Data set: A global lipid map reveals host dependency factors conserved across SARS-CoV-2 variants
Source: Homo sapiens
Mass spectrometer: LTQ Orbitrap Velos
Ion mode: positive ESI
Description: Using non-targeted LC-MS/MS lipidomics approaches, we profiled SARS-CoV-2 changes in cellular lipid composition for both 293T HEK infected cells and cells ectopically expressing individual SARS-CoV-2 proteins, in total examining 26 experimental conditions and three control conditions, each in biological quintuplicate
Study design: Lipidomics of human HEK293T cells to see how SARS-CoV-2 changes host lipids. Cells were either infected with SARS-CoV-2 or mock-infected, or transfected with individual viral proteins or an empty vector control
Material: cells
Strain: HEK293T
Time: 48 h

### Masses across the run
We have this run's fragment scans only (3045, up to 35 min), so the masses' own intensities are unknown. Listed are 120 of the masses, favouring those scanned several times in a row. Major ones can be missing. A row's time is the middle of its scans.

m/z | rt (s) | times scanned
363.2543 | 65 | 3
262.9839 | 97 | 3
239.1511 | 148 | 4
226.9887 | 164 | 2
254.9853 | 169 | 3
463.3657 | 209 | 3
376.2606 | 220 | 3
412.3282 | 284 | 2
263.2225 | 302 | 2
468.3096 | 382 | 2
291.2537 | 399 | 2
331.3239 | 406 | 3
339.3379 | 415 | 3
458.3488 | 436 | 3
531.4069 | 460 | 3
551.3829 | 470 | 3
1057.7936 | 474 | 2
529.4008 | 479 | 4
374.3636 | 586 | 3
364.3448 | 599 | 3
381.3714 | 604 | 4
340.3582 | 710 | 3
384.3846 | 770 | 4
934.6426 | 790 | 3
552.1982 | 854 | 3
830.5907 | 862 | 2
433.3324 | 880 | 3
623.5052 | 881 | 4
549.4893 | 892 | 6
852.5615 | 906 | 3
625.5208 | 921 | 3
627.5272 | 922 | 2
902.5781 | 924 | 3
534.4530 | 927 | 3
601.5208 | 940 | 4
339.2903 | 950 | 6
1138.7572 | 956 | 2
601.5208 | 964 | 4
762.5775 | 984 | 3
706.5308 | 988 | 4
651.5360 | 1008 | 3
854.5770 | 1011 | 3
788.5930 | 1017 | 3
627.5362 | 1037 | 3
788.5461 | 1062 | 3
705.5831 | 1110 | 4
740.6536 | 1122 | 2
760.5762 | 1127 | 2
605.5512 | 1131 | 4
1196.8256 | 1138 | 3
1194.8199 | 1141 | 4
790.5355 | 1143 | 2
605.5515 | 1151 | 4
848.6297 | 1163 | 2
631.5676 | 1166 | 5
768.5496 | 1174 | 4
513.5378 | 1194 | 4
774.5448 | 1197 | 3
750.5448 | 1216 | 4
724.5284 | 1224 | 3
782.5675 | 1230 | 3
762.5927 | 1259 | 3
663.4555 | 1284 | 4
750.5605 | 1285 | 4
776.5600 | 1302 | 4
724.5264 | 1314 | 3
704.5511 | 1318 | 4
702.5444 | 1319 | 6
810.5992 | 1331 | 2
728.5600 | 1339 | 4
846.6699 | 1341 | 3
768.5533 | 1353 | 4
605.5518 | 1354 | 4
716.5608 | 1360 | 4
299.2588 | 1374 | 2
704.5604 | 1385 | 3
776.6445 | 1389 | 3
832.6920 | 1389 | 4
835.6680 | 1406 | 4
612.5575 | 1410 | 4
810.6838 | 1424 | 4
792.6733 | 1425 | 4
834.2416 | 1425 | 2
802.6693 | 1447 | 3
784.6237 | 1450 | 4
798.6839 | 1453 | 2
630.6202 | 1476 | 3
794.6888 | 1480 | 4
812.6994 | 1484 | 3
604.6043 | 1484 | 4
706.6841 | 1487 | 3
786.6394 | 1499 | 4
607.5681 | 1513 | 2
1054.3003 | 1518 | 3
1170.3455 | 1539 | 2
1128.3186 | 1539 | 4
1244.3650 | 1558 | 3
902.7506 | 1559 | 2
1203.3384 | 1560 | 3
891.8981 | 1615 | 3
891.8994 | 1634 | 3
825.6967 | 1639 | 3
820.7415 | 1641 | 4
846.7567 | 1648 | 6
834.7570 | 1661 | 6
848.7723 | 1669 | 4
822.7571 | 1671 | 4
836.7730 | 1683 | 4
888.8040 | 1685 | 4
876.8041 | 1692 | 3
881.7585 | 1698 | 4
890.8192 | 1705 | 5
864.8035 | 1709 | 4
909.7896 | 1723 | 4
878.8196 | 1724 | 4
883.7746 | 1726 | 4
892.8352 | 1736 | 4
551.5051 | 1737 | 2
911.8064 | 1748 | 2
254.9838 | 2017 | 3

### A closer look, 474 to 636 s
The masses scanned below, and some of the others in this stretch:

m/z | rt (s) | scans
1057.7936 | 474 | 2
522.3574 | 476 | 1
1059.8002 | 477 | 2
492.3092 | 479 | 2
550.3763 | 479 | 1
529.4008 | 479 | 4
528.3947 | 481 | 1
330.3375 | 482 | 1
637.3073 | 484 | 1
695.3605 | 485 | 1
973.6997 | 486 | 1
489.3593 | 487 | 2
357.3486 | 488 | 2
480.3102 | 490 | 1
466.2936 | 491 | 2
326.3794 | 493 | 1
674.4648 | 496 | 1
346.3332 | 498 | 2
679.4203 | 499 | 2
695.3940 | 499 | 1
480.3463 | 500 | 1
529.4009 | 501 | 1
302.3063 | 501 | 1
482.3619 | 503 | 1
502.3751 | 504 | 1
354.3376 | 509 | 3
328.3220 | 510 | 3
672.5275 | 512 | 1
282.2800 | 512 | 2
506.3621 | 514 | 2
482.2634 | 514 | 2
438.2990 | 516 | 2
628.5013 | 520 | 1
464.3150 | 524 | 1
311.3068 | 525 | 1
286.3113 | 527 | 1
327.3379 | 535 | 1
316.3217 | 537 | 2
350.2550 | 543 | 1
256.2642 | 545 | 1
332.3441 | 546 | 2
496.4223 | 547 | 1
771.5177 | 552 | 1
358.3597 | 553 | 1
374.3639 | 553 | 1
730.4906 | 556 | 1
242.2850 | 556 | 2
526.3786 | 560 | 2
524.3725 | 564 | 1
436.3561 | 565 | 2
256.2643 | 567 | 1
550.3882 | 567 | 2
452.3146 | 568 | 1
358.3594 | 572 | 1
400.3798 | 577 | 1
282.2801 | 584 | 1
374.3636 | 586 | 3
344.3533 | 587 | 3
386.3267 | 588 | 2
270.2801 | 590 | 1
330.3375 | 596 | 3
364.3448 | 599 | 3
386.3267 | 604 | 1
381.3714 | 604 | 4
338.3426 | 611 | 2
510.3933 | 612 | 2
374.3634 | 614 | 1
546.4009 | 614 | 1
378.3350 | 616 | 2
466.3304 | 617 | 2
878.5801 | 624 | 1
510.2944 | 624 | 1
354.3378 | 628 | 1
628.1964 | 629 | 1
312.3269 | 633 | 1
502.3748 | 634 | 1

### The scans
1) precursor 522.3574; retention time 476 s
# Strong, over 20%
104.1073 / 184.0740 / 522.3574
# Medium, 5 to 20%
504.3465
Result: Lipid: LPC 18:1 (C26H52NO7P, [M+H]+). Double-bond position and branching are not determined.
Peak formulas, by exact mass:
  104.1073 C5H14NO+
  184.0740 C5H15NO4P+
  504.3465 C26H51NO6P+ loss of H2O
  522.3574 C26H53NO7P+ precursor

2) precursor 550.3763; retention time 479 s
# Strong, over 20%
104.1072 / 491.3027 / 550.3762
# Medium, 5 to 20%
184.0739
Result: Neutral losses: C3H9N to 491.3027. By mass alone: 104.1072 C5H14NO+. Often a marker: 104.1072 (choline); isomers are possible. Formula candidates: C31H52NO7+, score 0.17. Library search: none.

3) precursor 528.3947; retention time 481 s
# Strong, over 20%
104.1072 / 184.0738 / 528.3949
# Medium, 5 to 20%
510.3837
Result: Neutral losses: H2O to 510.3837. By mass alone: 104.1072 C5H14NO+. Often a marker: 104.1072 (choline); isomers are possible. No formula scored well. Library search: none.

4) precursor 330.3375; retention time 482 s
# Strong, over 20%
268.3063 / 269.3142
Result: Composition C20H44NO2+; not identified further. Some main peaks are unassigned, so the spectrum may be mixed.

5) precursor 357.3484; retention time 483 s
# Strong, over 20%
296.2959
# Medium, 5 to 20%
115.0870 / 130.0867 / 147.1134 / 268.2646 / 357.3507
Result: C21H45N2O2+; most likely C21H44N2O2 as [M+H]+. No structure assigned.
Ranked candidates for C21H44N2O2 [M+H]+:
  3-(hexadecanoylamino)-N,N-dimethylpropan-1-amine oxide, CCCCCCCCCCCCCCCC(=O)NCCC[N+](C)(C)[O-] 15%
  N-[3-(2-hydroxyethylamino)propyl]hexadecanamide, CCCCCCCCCCCCCCCC(=O)NCCCNCCO 7%
  not listed 78%
Peak formulas, by exact mass:
  115.0870 C5H11N2O+
  130.0867 C6H12NO2+
  147.1134 C6H15N2O2+
  268.2646 C17H34NO+ loss of C4H11NO
  296.2959 C19H38NO+ loss of C2H7NO
  357.3507 C21H45N2O2+ precursor

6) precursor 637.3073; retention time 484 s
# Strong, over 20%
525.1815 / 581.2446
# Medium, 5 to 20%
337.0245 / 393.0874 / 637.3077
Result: Neutral losses: C4H8 to 581.2446. Formula candidates: C28H46N4NaO11+, score 0.33. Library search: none.

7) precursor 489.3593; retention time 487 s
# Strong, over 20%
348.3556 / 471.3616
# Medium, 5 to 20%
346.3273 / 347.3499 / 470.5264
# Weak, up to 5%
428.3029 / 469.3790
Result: Composition C30H49O5+; not identified further. A better scan would help confirm this. Some main peaks are unassigned, so the spectrum may be mixed.

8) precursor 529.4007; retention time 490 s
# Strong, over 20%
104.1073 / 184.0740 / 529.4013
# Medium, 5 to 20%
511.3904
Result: The ion is best explained as C32H53N2O4+.
Peak formulas, by exact mass:
  104.1073 C5H14NO+
  511.3904 C32H51N2O3+ loss of H2O
  529.4013 C32H53N2O4+ precursor

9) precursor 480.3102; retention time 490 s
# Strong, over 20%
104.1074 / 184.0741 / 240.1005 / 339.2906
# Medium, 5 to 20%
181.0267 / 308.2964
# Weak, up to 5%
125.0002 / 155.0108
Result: Composition C23H47NO7P+; not identified further. Class: Glycerophospholipids.
Peak formulas, by exact mass:
  104.1074 C5H14NO+
  125.0002 C2H6O4P+
  155.0108 C3H8O5P+
  181.0267 C5H10O5P+
  184.0741 C5H15NO4P+
  240.1005 C8H19NO5P+
  308.2964 C20H38NO+
  339.2906 C21H39O3+

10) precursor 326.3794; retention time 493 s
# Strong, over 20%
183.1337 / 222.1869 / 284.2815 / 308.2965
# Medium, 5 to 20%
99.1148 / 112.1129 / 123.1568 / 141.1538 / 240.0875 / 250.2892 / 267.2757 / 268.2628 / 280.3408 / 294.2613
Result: Tentative composition C22H48N+. A better scan would help confirm this. Some main peaks are unassigned, so the spectrum may be mixed.

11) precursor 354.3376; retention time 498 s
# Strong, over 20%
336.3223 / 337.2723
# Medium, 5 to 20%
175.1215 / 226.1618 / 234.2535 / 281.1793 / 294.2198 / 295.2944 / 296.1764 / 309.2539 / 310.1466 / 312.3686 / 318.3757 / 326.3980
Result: Tentative composition C22H44NO2+.

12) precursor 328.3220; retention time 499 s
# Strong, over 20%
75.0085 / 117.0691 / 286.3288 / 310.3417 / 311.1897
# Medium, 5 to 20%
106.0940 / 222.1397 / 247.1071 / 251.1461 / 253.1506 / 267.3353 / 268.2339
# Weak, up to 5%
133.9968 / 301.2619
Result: Tentative composition C20H42NO2+. Some main peaks are unassigned, so the spectrum may be mixed.

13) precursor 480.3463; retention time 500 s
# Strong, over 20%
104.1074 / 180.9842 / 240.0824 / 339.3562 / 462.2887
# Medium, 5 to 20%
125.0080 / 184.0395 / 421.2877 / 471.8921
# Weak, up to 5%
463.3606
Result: A weak lead: LPC O-16:1, C24H50NO6P, [M+H]+.

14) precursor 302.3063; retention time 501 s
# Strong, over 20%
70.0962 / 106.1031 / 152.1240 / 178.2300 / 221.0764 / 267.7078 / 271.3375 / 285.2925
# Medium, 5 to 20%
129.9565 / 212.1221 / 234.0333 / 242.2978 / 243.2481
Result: Composition C18H40NO2+; not identified further. Some main peaks are unassigned, so the spectrum may be mixed.

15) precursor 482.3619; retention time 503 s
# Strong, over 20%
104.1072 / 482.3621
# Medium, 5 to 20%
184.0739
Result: Likely the lipid LPC O-16:0 (C24H52NO6P, [M+H]+).
Peak formulas, by exact mass:
  104.1072 C5H14NO+
  184.0739 C5H15NO4P+
  482.3621 C24H53NO6P+ precursor

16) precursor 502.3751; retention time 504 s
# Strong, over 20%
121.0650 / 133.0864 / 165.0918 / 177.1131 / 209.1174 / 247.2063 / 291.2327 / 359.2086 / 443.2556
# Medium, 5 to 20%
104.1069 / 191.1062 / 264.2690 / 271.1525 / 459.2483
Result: [M+NH4]+ of C27H48O7; a weak lead is CCCCCCCCCc1ccc(OCCOCCOCCOCCOCCOCCO)cc1 or something close to it.
Ranked candidates for C27H48O7 [M+NH4]+:
  CCCCCCCCCc1ccc(OCCOCCOCCOCCOCCOCCO)cc1 34%
  CCCCCCC(C)(C)c1ccc(OCCOCCOCCOCCOCCOCCO)cc1 20%
  not listed 46%
Peak formulas, by exact mass:
  121.0650 C8H9O+
  165.0918 C10H13O2+
  209.1174 C12H17O3+
  247.2063 C17H27O+
  264.2690 C18H34N+
  359.2086 C18H31O7+

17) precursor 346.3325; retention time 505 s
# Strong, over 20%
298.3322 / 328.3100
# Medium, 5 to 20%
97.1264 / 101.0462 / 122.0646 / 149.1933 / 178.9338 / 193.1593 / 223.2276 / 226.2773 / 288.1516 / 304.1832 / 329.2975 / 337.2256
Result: Tentative composition C20H44NO3+. Some main peaks are unassigned, so the spectrum may be mixed.

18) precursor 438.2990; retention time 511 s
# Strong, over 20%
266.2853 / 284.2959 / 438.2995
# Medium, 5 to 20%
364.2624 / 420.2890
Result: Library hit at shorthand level: LPE O-16:1 | C21H44NO6P | [M+H]+. Double-bond position and branching are not determined.
Peak formulas, by exact mass:
  266.2853 C18H36N+
  284.2959 C18H38NO+
  364.2624 C18H39NO4P+ loss of C3H6O2
  420.2890 C21H43NO5P+ loss of H2O
  438.2995 C21H45NO6P+ precursor

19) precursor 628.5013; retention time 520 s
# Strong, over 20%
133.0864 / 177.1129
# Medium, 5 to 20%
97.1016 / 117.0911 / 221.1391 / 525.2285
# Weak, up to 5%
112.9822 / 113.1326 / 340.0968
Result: C32H70NO10+; most likely C32H66O10 as [M+NH4]+. No structure assigned.
Ranked candidates for C32H66O10 [M+NH4]+:
  CCCCCCCCCCCCCCOCCOCCOCCOCCOCCOCCOCCOCCOCCO 48%
  not listed 52%
Peak formulas, by exact mass:
  97.1016 C7H13+
  113.1326 C8H17+
  117.0911 C6H13O2+
  133.0864 C6H13O3+
  177.1129 C8H17O4+
  221.1391 C10H21O5+

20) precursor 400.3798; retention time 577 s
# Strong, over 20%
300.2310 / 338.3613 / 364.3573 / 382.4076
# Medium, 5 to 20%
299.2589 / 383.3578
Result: Tentative composition C24H50NO3+.

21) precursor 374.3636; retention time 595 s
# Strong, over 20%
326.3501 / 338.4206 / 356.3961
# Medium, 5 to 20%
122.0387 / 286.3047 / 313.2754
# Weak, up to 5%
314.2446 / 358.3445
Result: Tentative composition C22H48NO3+. This ion alone may not settle the call. Some main peaks are unassigned, so the spectrum may be mixed.

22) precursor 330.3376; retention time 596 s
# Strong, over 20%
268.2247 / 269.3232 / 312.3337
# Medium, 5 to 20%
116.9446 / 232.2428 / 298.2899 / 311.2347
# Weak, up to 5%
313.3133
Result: Tentative composition C20H44NO2+. Some main peaks are unassigned, so the spectrum may be mixed.

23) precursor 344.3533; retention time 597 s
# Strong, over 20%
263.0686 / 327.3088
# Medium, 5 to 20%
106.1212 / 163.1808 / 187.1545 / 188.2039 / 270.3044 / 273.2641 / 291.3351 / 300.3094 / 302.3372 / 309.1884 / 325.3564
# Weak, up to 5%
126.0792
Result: Tentative composition C21H46NO2+. Some main peaks are unassigned, so the spectrum may be mixed.

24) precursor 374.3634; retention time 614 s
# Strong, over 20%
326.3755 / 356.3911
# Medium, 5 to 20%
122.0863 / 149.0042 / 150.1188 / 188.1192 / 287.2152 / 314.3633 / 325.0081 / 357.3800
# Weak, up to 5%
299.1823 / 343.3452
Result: Tentative composition C22H48NO3+. A better scan would help confirm this.

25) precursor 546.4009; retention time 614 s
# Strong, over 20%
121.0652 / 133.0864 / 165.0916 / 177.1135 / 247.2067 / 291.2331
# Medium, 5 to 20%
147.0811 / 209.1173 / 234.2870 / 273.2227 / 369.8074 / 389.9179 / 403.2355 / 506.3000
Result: [M+NH4]+ of C29H52O8; a weak lead is CCCCCCCCCc1ccc(OCCOCCOCCOCCOCCOCCOCCO)cc1 or something close to it.
Ranked candidates for C29H52O8 [M+NH4]+:
  CCCCCCCCCc1ccc(OCCOCCOCCOCCOCCOCCOCCO)cc1 21%
  CCCCCCC(C)(C)c1ccc(OCCOCCOCCOCCOCCOCCOCCO)cc1 17%
  not listed 62%
Peak formulas, by exact mass:
  121.0652 C8H9O+
  147.0811 C10H11O+
  165.0916 C10H13O2+
  209.1173 C12H17O3+
  247.2067 C17H27O+
  273.2227 C19H29O+
  291.2331 C19H31O2+

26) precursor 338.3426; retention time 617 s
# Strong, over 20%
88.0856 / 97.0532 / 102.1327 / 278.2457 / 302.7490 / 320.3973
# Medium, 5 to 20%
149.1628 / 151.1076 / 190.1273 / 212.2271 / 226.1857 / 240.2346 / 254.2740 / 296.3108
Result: Tentative composition C22H44NO+. A better scan would help confirm this. Some main peaks are unassigned, so the spectrum may be mixed.

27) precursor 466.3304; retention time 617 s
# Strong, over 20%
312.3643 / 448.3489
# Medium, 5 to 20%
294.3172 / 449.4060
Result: Composition C23H49NO6P+; not identified further. A better scan would help confirm this. Some main peaks are unassigned, so the spectrum may be mixed.

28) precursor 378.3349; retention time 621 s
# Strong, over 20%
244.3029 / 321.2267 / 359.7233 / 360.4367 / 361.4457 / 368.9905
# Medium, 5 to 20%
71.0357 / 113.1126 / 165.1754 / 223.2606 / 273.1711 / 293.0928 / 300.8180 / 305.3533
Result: Tentative composition C22H45NNaO2+. This ion alone may not settle the call. Some main peaks are unassigned, so the spectrum may be mixed.

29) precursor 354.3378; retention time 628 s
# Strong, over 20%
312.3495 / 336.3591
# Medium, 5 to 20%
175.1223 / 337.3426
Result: Tentative composition C22H44NO2+. Some main peaks are unassigned, so the spectrum may be mixed.

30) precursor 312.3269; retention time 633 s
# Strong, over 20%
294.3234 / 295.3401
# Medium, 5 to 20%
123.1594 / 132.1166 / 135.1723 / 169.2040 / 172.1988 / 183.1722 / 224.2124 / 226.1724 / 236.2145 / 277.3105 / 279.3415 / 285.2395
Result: Tentative composition C20H42NO+. A better scan would help confirm this. Some main peaks are unassigned, so the spectrum may be mixed.

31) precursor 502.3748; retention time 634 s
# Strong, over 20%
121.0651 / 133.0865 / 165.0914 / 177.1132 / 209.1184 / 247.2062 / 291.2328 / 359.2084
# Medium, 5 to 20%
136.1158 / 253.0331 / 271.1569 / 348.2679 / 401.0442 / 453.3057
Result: [M+NH4]+ of C27H48O7; a weak lead is CCCCCCCCCc1ccc(OCCOCCOCCOCCOCCOCCO)cc1 or something close to it.
Ranked candidates for C27H48O7 [M+NH4]+:
  CCCCCCCCCc1ccc(OCCOCCOCCOCCOCCOCCO)cc1 37%
  CCCCCCC(C)(C)c1ccc(OCCOCCOCCOCCOCCOCCO)cc1 29%
  CCC(C)CCC(CC)c1ccc(OCCOCCOCCOCCOCCOCCO)cc1 4%
  not listed 30%
Peak formulas, by exact mass:
  121.0651 C8H9O+
  165.0914 C10H13O2+
  209.1184 C12H17O3+
  247.2062 C17H27O+
  271.1569 C17H21NO2+•
  359.2084 C18H31O7+

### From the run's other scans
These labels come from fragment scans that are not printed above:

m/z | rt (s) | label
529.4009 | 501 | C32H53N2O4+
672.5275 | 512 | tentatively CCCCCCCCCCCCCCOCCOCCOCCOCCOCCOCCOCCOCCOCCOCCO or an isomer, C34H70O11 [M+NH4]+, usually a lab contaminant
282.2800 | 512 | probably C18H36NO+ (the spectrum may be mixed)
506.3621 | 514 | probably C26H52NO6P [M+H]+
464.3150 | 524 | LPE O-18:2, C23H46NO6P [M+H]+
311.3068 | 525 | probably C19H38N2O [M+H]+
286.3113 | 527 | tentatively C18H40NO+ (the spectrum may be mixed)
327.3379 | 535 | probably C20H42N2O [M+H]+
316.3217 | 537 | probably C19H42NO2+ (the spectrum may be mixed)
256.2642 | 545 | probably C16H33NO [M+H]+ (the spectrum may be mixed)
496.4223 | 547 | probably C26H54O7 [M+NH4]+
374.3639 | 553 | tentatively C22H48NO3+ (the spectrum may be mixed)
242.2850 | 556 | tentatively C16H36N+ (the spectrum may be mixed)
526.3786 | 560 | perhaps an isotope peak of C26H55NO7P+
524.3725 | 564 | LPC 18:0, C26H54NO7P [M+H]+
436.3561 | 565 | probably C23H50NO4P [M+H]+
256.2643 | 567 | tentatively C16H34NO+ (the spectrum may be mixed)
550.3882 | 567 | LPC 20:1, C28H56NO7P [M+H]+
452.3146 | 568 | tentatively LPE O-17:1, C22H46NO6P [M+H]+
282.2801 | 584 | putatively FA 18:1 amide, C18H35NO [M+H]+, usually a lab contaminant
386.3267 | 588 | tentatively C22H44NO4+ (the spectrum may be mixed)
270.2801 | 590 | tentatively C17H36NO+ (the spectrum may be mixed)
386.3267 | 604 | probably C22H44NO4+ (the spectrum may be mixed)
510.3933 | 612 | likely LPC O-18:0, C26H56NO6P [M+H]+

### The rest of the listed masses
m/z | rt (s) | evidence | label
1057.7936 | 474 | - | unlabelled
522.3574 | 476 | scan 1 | LPC 18:1, C26H52NO7P [M+H]+
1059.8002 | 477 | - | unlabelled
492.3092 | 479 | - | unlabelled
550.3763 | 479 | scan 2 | unlabelled
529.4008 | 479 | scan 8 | C32H53N2O4+
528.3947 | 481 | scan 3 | unlabelled
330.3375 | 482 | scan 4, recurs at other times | probably C20H44NO2+ (the spectrum may be mixed) (perhaps background, or a peak's tail)
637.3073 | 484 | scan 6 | unlabelled
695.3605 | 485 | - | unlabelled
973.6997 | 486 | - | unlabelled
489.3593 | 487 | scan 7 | probably C30H49O5+ (the spectrum may be mixed)
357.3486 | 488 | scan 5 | probably C21H44N2O2 [M+H]+
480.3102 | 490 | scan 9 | C23H47NO7P+
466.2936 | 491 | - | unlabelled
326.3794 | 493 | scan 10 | tentatively C22H48N+ (the spectrum may be mixed)
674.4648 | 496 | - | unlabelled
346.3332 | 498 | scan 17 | tentatively C20H44NO3+ (the spectrum may be mixed)
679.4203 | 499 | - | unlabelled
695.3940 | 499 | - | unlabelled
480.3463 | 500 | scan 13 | tentatively LPC O-16:1, C24H50NO6P [M+H]+
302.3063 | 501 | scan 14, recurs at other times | probably C18H40NO2+ (the spectrum may be mixed) (perhaps background, or a peak's tail)
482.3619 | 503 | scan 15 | likely LPC O-16:0, C24H52NO6P [M+H]+
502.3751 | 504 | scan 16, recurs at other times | tentatively CCCCCCCCCc1ccc(OCCOCCOCCOCCOCCOCCO)cc1 or an isomer, C27H48O7 [M+NH4]+, usually a lab contaminant (perhaps background, or a peak's tail)
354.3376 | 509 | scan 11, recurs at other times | tentatively C22H44NO2+ (perhaps background, or a peak's tail)
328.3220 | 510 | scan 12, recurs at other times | tentatively C20H42NO2+ (the spectrum may be mixed) (perhaps background, or a peak's tail)
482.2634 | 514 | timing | probably [M+2Na-H]+ of the molecule that gives 438.2990 (putatively LPE O-16:1)
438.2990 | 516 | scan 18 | putatively LPE O-16:1, C21H44NO6P [M+H]+
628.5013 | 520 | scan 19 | probably C32H66O10 [M+NH4]+
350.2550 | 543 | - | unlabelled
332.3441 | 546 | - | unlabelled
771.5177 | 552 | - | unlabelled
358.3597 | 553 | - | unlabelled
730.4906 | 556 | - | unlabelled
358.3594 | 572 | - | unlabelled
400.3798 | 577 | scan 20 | tentatively C24H50NO3+
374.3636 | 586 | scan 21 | tentatively C22H48NO3+ (the spectrum may be mixed)
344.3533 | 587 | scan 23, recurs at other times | tentatively C21H46NO2+ (the spectrum may be mixed) (perhaps background, or a peak's tail)
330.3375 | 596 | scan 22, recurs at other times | tentatively C20H44NO2+ (the spectrum may be mixed) (perhaps background, or a peak's tail)
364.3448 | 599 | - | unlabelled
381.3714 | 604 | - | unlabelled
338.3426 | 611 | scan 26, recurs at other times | tentatively C22H44NO+ (the spectrum may be mixed) (perhaps background, or a peak's tail)
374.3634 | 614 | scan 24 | tentatively C22H48NO3+
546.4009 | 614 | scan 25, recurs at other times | tentatively CCCCCCCCCc1ccc(OCCOCCOCCOCCOCCOCCOCCO)cc1 or an isomer, C29H52O8 [M+NH4]+, usually a lab contaminant (perhaps background, or a peak's tail)
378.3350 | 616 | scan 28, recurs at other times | tentatively C22H45NNaO2+ (the spectrum may be mixed) (perhaps background, or a peak's tail)
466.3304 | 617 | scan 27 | probably C23H49NO6P+ (the spectrum may be mixed)
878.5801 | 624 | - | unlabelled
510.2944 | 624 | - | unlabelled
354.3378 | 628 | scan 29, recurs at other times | tentatively C22H44NO2+ (the spectrum may be mixed) (perhaps background, or a peak's tail)
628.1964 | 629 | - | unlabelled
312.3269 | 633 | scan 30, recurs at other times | tentatively C20H42NO+ (the spectrum may be mixed) (perhaps background, or a peak's tail)
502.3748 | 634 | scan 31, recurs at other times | tentatively CCCCCCCCCc1ccc(OCCOCCOCCOCCOCCOCCO)cc1 or an isomer, C27H48O7 [M+NH4]+, usually a lab contaminant (perhaps background, or a peak's tail)

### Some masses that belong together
- At 516 s, 2 masses probably come from one molecule, putatively LPE O-16:1 (C21H44NO6P): 438.2990 [M+H]+ and 482.2634 [M+2Na-H]+.